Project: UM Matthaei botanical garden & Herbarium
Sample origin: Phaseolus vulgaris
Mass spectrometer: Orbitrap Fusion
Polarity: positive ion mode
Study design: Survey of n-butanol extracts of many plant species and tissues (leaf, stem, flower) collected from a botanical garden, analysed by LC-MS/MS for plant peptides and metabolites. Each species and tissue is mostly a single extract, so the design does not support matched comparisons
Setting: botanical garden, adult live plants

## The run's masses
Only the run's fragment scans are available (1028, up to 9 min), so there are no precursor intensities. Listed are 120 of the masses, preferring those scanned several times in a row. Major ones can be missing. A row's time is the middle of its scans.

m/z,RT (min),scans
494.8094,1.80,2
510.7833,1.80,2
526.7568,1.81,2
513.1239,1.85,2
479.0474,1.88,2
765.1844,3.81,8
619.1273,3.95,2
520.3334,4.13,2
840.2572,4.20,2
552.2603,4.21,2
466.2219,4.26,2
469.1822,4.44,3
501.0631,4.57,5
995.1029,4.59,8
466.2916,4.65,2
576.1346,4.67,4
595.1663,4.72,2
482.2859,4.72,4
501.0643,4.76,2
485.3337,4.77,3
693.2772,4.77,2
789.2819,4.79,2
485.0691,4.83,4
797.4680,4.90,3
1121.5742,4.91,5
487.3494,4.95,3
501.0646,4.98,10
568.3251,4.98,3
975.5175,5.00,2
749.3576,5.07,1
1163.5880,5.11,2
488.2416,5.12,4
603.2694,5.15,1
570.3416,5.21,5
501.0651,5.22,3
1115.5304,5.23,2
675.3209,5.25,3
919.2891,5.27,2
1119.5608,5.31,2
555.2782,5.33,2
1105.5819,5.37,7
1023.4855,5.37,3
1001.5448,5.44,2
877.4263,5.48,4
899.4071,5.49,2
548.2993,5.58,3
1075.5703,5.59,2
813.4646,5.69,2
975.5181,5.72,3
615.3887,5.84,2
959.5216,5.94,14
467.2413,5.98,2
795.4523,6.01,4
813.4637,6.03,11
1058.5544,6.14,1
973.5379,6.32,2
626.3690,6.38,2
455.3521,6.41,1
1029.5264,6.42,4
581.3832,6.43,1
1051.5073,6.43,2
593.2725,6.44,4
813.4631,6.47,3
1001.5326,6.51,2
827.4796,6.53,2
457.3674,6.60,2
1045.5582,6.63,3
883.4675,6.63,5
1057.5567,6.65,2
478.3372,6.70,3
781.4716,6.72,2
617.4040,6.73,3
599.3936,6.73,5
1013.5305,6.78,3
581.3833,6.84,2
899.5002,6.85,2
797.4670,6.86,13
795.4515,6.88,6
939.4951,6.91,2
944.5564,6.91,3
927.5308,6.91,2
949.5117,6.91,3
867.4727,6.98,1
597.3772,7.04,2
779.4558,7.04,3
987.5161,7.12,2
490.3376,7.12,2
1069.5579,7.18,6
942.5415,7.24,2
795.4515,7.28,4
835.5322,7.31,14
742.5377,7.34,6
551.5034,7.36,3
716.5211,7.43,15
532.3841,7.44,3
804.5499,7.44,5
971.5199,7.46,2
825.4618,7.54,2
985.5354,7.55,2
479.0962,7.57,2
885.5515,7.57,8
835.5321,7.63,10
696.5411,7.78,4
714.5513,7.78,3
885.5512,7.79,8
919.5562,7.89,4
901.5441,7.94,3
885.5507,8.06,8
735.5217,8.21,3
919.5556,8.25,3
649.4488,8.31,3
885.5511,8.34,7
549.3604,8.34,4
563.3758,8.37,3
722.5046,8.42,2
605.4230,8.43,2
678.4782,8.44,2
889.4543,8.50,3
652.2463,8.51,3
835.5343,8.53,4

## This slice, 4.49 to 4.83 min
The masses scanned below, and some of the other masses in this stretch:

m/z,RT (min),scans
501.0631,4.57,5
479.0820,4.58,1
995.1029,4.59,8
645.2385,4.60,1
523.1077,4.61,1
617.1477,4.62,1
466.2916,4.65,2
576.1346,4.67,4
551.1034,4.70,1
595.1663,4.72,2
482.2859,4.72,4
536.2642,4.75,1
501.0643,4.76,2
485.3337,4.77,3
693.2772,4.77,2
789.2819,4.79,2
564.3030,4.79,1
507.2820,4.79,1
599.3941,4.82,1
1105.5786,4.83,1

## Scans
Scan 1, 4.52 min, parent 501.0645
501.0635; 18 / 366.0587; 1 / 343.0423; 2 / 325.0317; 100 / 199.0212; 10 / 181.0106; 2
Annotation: Likely Quercetin-3-O-glucuronide, O=C(O)C1OC(Oc2c(-c3ccc(O)c(O)c3)oc3cc(O)cc(O)c3c2=O)C(O)C(O)C1O or a close isomer (C21H18O13, [M+Na]+).
Assigned peaks:
199.0212: C6H8NaO6+
325.0317: C15H10NaO7+
501.0635: C21H18NaO13+ (precursor)

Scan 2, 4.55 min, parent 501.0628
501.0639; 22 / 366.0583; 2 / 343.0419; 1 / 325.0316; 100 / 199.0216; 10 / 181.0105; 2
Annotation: Likely Quercetin-3-O-glucuronide, O=C(O)C1OC(Oc2c(-c3ccc(O)c(O)c3)oc3cc(O)cc(O)c3c2=O)C(O)C(O)C1O or a close isomer (C21H18O13, [M+Na]+). Likely class: Flavonoids.
Assigned peaks:
199.0216: C6H8NaO6+
325.0316: C15H10NaO7+
501.0639: C21H18NaO13+ (precursor)

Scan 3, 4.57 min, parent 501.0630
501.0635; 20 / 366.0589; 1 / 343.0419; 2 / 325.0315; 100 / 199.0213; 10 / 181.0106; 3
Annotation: Likely Quercetin-3-O-glucuronide, O=C(O)C1OC(Oc2c(-c3ccc(O)c(O)c3)oc3cc(O)cc(O)c3c2=O)C(O)C(O)C1O or a close isomer (C21H18O13, [M+Na]+).
Assigned peaks:
199.0213: C6H8NaO6+
325.0315: C15H10NaO7+
501.0635: C21H18NaO13+ (precursor)

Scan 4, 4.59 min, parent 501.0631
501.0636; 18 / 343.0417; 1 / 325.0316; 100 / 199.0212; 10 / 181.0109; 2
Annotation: Likely Quercetin-3-O-glucuronide, O=C(O)C1OC(Oc2c(-c3ccc(O)c(O)c3)oc3cc(O)cc(O)c3c2=O)C(O)C(O)C1O or a close isomer (C21H18O13, [M+Na]+). Likely class: Flavonoids.
Assigned peaks:
199.0212: C6H8NaO6+
325.0316: C15H10NaO7+
501.0636: C21H18NaO13+ (precursor)

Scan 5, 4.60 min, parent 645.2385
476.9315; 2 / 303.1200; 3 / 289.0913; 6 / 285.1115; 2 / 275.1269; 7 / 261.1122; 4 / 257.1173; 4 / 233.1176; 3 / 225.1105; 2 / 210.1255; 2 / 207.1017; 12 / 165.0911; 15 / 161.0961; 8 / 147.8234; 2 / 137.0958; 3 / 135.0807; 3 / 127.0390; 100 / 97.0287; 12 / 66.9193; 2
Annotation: Level 4: C29H40O16 | [M+H]+.
Assigned peaks:
97.0287: C5H5O2+
127.0390: C6H7O3+
161.0961: C11H13O+
165.0911: C10H13O2+
207.1017: C12H15O3+
275.1269: C16H19O4+
289.0913: C12H17O8+

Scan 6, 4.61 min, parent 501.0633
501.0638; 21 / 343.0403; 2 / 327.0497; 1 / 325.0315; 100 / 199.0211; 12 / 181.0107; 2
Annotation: Likely Quercetin-3-O-glucuronide, O=C(O)C1OC(Oc2c(-c3ccc(O)c(O)c3)oc3cc(O)cc(O)c3c2=O)C(O)C(O)C1O or a close isomer (C21H18O13, [M+Na]+).
Assigned peaks:
199.0211: C6H8NaO6+
325.0315: C15H10NaO7+
501.0638: C21H18NaO13+ (precursor)

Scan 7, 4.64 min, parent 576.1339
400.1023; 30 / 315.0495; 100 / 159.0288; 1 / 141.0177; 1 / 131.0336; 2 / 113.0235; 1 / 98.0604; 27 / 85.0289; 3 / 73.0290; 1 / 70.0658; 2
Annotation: Precursor loses C6H8O6 to 400.1023. Tentative formulas, best first: C26H26NO14+ 0.75. Under C26H26NO14+: assigned ions: 400.1023 C20H18NO8+, 315.0495 C16H11O7+. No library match.

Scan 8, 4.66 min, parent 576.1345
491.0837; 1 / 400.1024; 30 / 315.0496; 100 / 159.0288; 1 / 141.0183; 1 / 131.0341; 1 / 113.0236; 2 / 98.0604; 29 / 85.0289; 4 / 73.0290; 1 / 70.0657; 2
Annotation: Precursor loses C6H8O6 to 400.1024. Tentative formulas, best first: C26H26NO14+ 0.87. Under C26H26NO14+: assigned ions: 400.1024 C20H18NO8+, 315.0496 C16H11O7+. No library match.

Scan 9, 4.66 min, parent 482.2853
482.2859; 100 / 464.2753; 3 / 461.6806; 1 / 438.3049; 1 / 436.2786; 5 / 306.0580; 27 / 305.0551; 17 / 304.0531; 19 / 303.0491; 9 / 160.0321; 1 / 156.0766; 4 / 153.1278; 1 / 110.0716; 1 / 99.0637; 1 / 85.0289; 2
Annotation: Precursor loses CH2O2 to 436.2786. Small ions: 156.0766 C6H10N3O2+, 153.1278 C10H17O+, 85.0289 C4H5O2+. Formula: undetermined. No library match.

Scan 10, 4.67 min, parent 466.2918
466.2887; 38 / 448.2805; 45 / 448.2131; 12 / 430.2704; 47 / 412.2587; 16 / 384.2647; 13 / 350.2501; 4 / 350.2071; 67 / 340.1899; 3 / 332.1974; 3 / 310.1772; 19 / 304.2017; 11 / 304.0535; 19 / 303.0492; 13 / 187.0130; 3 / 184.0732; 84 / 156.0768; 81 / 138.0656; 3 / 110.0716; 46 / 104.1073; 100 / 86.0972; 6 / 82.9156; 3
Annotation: Fragments are those of a lysophosphatidylcholine. Mass fits LPC 14:1, C22H44NO7P, as [M+H]+. Double-bond position and branching are not determined.
Assigned peaks:
86.0972: C5H12N+
104.1073: C5H14NO+
184.0732: C5H15NO4P+
310.1772: C13H29NO5P+
384.2647: C21H39NO3P+
430.2704: C22H41NO5P+ (loss of 2 H2O)
448.2805: C22H43NO6P+ (loss of H2O)
466.2887: C22H45NO7P+ (precursor)

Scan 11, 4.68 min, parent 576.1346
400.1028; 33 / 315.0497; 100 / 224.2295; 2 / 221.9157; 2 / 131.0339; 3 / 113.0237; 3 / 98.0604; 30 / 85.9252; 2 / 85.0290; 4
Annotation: Precursor loses C6H8O6 to 400.1028. Tentative formulas, best first: C26H26NO14+ 0.88. Under C26H26NO14+: fragments: 400.1028 C20H18NO8+, 315.0497 C16H11O7+, 85.0290 C4H5O2+. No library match.

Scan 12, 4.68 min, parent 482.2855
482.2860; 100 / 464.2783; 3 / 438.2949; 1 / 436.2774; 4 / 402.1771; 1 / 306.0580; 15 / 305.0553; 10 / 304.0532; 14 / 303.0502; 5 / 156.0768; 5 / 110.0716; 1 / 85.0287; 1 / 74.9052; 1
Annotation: Small ions: 156.0768 C6H10N3O2+, 85.0287 C4H5O2+. Formula: undetermined. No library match.

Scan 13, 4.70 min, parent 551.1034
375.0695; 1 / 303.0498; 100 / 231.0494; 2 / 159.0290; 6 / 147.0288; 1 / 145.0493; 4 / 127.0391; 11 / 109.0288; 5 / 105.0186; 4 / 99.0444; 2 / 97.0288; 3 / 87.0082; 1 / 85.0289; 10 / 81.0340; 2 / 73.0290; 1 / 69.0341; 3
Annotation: Neutral formula C24H22O15 ([M+H]+); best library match Quercetin 3-O-malonylglucoside, SMILES O=C(O)CC(=O)OCC1OC(Oc2c(-c3ccc(O)c(O)c3)oc3cc(O)cc(O)c3c2=O)C(O)C(O)C1O. Isomers are not excluded.
Assigned peaks:
69.0341: C4H5O+
73.0290: C3H5O2+
81.0340: C5H5O+
85.0289: C4H5O2+
87.0082: C3H3O3+
97.0288: C5H5O2+
99.0444: C5H7O2+
105.0186: C3H5O4+
109.0288: C6H5O2+
127.0391: C6H7O3+
145.0493: C6H9O4+
147.0288: C5H7O5+
159.0290: C6H7O5+
231.0494: C9H11O7+
303.0498: C15H11O7+

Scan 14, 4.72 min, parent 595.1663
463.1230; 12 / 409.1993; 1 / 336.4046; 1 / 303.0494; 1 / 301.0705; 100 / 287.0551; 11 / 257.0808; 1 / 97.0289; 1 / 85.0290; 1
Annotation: Ion formula C27H31O15+; adduct and structure open.
Assigned peaks:
287.0551: C15H11O6+
301.0705: C16H13O6+
463.1230: C22H23O11+

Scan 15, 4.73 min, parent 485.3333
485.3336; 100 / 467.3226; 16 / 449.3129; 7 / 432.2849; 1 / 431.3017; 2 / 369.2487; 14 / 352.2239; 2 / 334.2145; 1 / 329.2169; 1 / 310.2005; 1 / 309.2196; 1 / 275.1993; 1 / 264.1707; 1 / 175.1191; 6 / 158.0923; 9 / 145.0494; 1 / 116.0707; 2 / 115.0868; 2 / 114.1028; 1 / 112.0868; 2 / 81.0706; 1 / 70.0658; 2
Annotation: Likely formula C24H44N4O6 ([M+H]+, ion C24H45N4O6+). Likely class: Carboxylic acids and derivatives.
Assigned peaks:
70.0658: C4H8N+
81.0706: C6H9+
112.0868: C5H10N3+
114.1028: C5H12N3+
115.0868: C5H11N2O+
116.0707: C5H10NO2+
145.0494: C6H9O4+
158.0923: C6H12N3O2+
175.1191: C6H15N4O2+
310.2005: C17H28NO4+
352.2239: C18H30N3O4+
369.2487: C18H33N4O4+
431.3017: C24H39N4O3+ (loss of 3 H2O)
432.2849: C24H38N3O4+ (loss of 2 H2O + NH3)
449.3129: C24H41N4O4+ (loss of 2 H2O)
467.3226: C24H43N4O5+ (loss of H2O)
485.3336: C24H45N4O6+ (precursor)

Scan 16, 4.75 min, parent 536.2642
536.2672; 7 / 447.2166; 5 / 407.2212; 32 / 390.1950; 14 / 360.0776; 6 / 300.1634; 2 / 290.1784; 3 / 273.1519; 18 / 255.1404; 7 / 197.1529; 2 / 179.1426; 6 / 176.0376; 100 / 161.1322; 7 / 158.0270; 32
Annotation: Precursor loses C5H7NO3 to 407.2212. Small ions: 161.1322 C12H17+. Tentative formulas, best first: C26H43NNaO7S+ 0.15. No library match.

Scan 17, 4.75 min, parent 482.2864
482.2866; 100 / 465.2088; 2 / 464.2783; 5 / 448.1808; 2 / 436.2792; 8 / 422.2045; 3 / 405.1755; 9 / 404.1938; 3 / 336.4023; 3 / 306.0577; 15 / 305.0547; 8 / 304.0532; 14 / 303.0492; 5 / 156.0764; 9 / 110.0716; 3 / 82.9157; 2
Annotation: Precursor loses CH2O2 to 436.2792. Small ions: 156.0764 C6H10N3O2+. Formula: undetermined. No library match.

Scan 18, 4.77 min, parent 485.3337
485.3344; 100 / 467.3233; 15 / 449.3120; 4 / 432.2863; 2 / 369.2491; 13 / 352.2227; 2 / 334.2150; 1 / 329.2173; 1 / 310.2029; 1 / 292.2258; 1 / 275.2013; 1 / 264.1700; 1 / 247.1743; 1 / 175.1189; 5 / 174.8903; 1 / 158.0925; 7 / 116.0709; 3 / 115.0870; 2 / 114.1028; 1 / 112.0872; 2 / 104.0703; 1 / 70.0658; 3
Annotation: Likely formula C24H44N4O6 ([M+H]+, ion C24H45N4O6+). Likely class: Carboxylic acids and derivatives.
Assigned peaks:
70.0658: C4H8N+
104.0703: C4H10NO2+
112.0872: C5H10N3+
114.1028: C5H12N3+
115.0870: C5H11N2O+
116.0709: C5H10NO2+
158.0925: C6H12N3O2+
175.1189: C6H15N4O2+
264.1700: C14H22N3O2+
275.2013: C18H27O2+
310.2029: C17H28NO4+
329.2173: C15H29N4O4+
352.2227: C18H30N3O4+
369.2491: C18H33N4O4+
432.2863: C24H38N3O4+ (loss of 2 H2O + NH3)
449.3120: C24H41N4O4+ (loss of 2 H2O)
467.3233: C24H43N4O5+ (loss of H2O)
485.3344: C24H45N4O6+ (precursor)

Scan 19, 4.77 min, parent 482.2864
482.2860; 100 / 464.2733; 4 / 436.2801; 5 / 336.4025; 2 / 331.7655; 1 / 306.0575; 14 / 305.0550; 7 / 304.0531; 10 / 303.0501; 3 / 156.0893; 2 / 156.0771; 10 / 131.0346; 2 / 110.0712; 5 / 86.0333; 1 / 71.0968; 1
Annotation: Precursor loses CH2O2 to 436.2801. Small ions: 110.0712 C5H8N3+. Formula: undetermined. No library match.

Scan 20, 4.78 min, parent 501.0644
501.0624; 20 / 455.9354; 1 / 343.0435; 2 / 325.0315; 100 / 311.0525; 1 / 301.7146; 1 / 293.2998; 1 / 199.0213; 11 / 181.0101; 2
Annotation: Likely Quercetin-3-O-glucuronide, O=C(O)C1OC(Oc2c(-c3ccc(O)c(O)c3)oc3cc(O)cc(O)c3c2=O)C(O)C(O)C1O or a close isomer (C21H18O13, [M+Na]+).
Assigned peaks:
199.0213: C6H8NaO6+
325.0315: C15H10NaO7+
501.0624: C21H18NaO13+ (precursor)

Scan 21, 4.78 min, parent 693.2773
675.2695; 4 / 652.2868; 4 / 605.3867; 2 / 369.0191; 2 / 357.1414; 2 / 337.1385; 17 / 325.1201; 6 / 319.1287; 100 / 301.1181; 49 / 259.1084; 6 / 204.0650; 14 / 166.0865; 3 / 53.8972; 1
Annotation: Likely formula C35H40N4O11 ([M+H]+, ion C35H41N4O11+).
Possible structures for C35H40N4O11 [M+H]+ (probability):
COC(=O)C1C(=O)c2c([nH]c(Cc3[nH]c(C=O)c(C)c3CCO)c2C)C1c1[nH]c(C=C2NC(=O)C(C(O)CO)=C2CO)c(C)c1CCC(=O)O (in silico), p=0.11
not listed, p=0.89
Assigned peaks:
204.0650: C11H10NO3+
259.1084: C14H15N2O3+
301.1181: C16H17N2O4+
319.1287: C16H19N2O5+
337.1385: C16H21N2O6+

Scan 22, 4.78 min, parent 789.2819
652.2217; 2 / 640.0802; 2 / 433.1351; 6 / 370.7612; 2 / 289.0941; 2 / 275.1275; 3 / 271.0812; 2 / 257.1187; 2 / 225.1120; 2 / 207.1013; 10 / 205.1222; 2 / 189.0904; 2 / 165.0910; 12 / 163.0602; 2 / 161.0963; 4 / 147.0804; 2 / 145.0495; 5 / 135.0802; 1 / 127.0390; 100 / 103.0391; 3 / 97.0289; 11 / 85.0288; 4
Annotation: Tentative composition C35H49O20+. This ion alone may not settle the call.
Assigned peaks:
97.0289: C5H5O2+
127.0390: C6H7O3+
145.0495: C6H9O4+
161.0963: C11H13O+
165.0910: C10H13O2+
207.1013: C12H15O3+
433.1351: C18H25O12+

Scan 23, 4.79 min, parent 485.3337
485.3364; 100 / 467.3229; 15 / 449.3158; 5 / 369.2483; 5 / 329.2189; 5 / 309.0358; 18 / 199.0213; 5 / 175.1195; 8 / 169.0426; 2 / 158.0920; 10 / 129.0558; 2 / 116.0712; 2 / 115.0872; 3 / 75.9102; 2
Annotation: Likely formula C24H44N4O6 ([M+H]+, ion C24H45N4O6+).
Assigned peaks:
115.0872: C5H11N2O+
116.0712: C5H10NO2+
158.0920: C6H12N3O2+
175.1195: C6H15N4O2+
329.2189: C15H29N4O4+
369.2483: C18H33N4O4+
467.3229: C24H43N4O5+ (loss of H2O)
485.3364: C24H45N4O6+ (precursor)

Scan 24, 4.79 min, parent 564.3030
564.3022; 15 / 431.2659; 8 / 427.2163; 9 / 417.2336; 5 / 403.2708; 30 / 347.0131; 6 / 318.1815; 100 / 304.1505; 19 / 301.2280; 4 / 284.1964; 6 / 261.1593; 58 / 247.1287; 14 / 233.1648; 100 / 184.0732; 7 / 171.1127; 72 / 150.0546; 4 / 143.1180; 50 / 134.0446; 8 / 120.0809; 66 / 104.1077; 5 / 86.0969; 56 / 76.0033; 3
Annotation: Likely formula C27H41N5O8 ([M+H]+, ion C27H42N5O8+).
Assigned peaks:
86.0969: C5H12N+
104.1077: C5H14NO+
120.0809: C8H10N+
134.0446: C4H8NO4+
143.1180: C7H15N2O+
171.1127: C8H15N2O2+
233.1648: C14H21N2O+
247.1287: C10H19N2O5+
261.1593: C15H21N2O2+
284.1964: C14H26N3O3+
301.2280: C19H29N2O+
304.1505: C12H22N3O6+
318.1815: C17H24N3O3+
417.2336: C18H33N4O7+
564.3022: C27H42N5O8+ (precursor)

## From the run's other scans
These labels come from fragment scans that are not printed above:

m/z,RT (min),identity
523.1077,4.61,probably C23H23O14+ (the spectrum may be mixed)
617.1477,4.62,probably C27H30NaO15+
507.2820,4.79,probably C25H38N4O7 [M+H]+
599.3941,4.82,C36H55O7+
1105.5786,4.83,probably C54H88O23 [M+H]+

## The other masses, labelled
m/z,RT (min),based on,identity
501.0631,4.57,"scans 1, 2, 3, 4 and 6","likely Quercetin-3-O-glucuronide or an isomer, C21H18O13 [M+Na]+"
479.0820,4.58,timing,probably [M+H]+ of the molecule that gives 501.0631 (likely Quercetin-3-O-glucuronide or an isomer)
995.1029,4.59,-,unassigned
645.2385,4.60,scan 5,probably C29H40O16 [M+H]+
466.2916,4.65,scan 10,"LPC 14:1, C22H44NO7P [M+H]+"
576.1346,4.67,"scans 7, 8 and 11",unassigned
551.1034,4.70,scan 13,"putatively Quercetin 3-O-malonylglucoside or an isomer, C24H22O15 [M+H]+"
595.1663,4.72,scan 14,C27H31O15+
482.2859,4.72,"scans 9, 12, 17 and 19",unassigned
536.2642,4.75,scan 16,unassigned
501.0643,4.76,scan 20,"likely Quercetin-3-O-glucuronide or an isomer, C21H18O13 [M+Na]+"
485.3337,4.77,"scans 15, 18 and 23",probably C24H44N4O6 [M+H]+
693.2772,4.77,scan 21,probably C35H40N4O11 [M+H]+
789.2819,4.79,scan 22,tentatively C35H49O20+
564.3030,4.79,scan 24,probably C27H41N5O8 [M+H]+

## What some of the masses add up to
- At 4.57 min, 2 masses probably come from one molecule, likely Quercetin-3-O-glucuronide or an isomer (C21H18O13): 501.0631 [M+Na]+ and 479.0820 [M+H]+.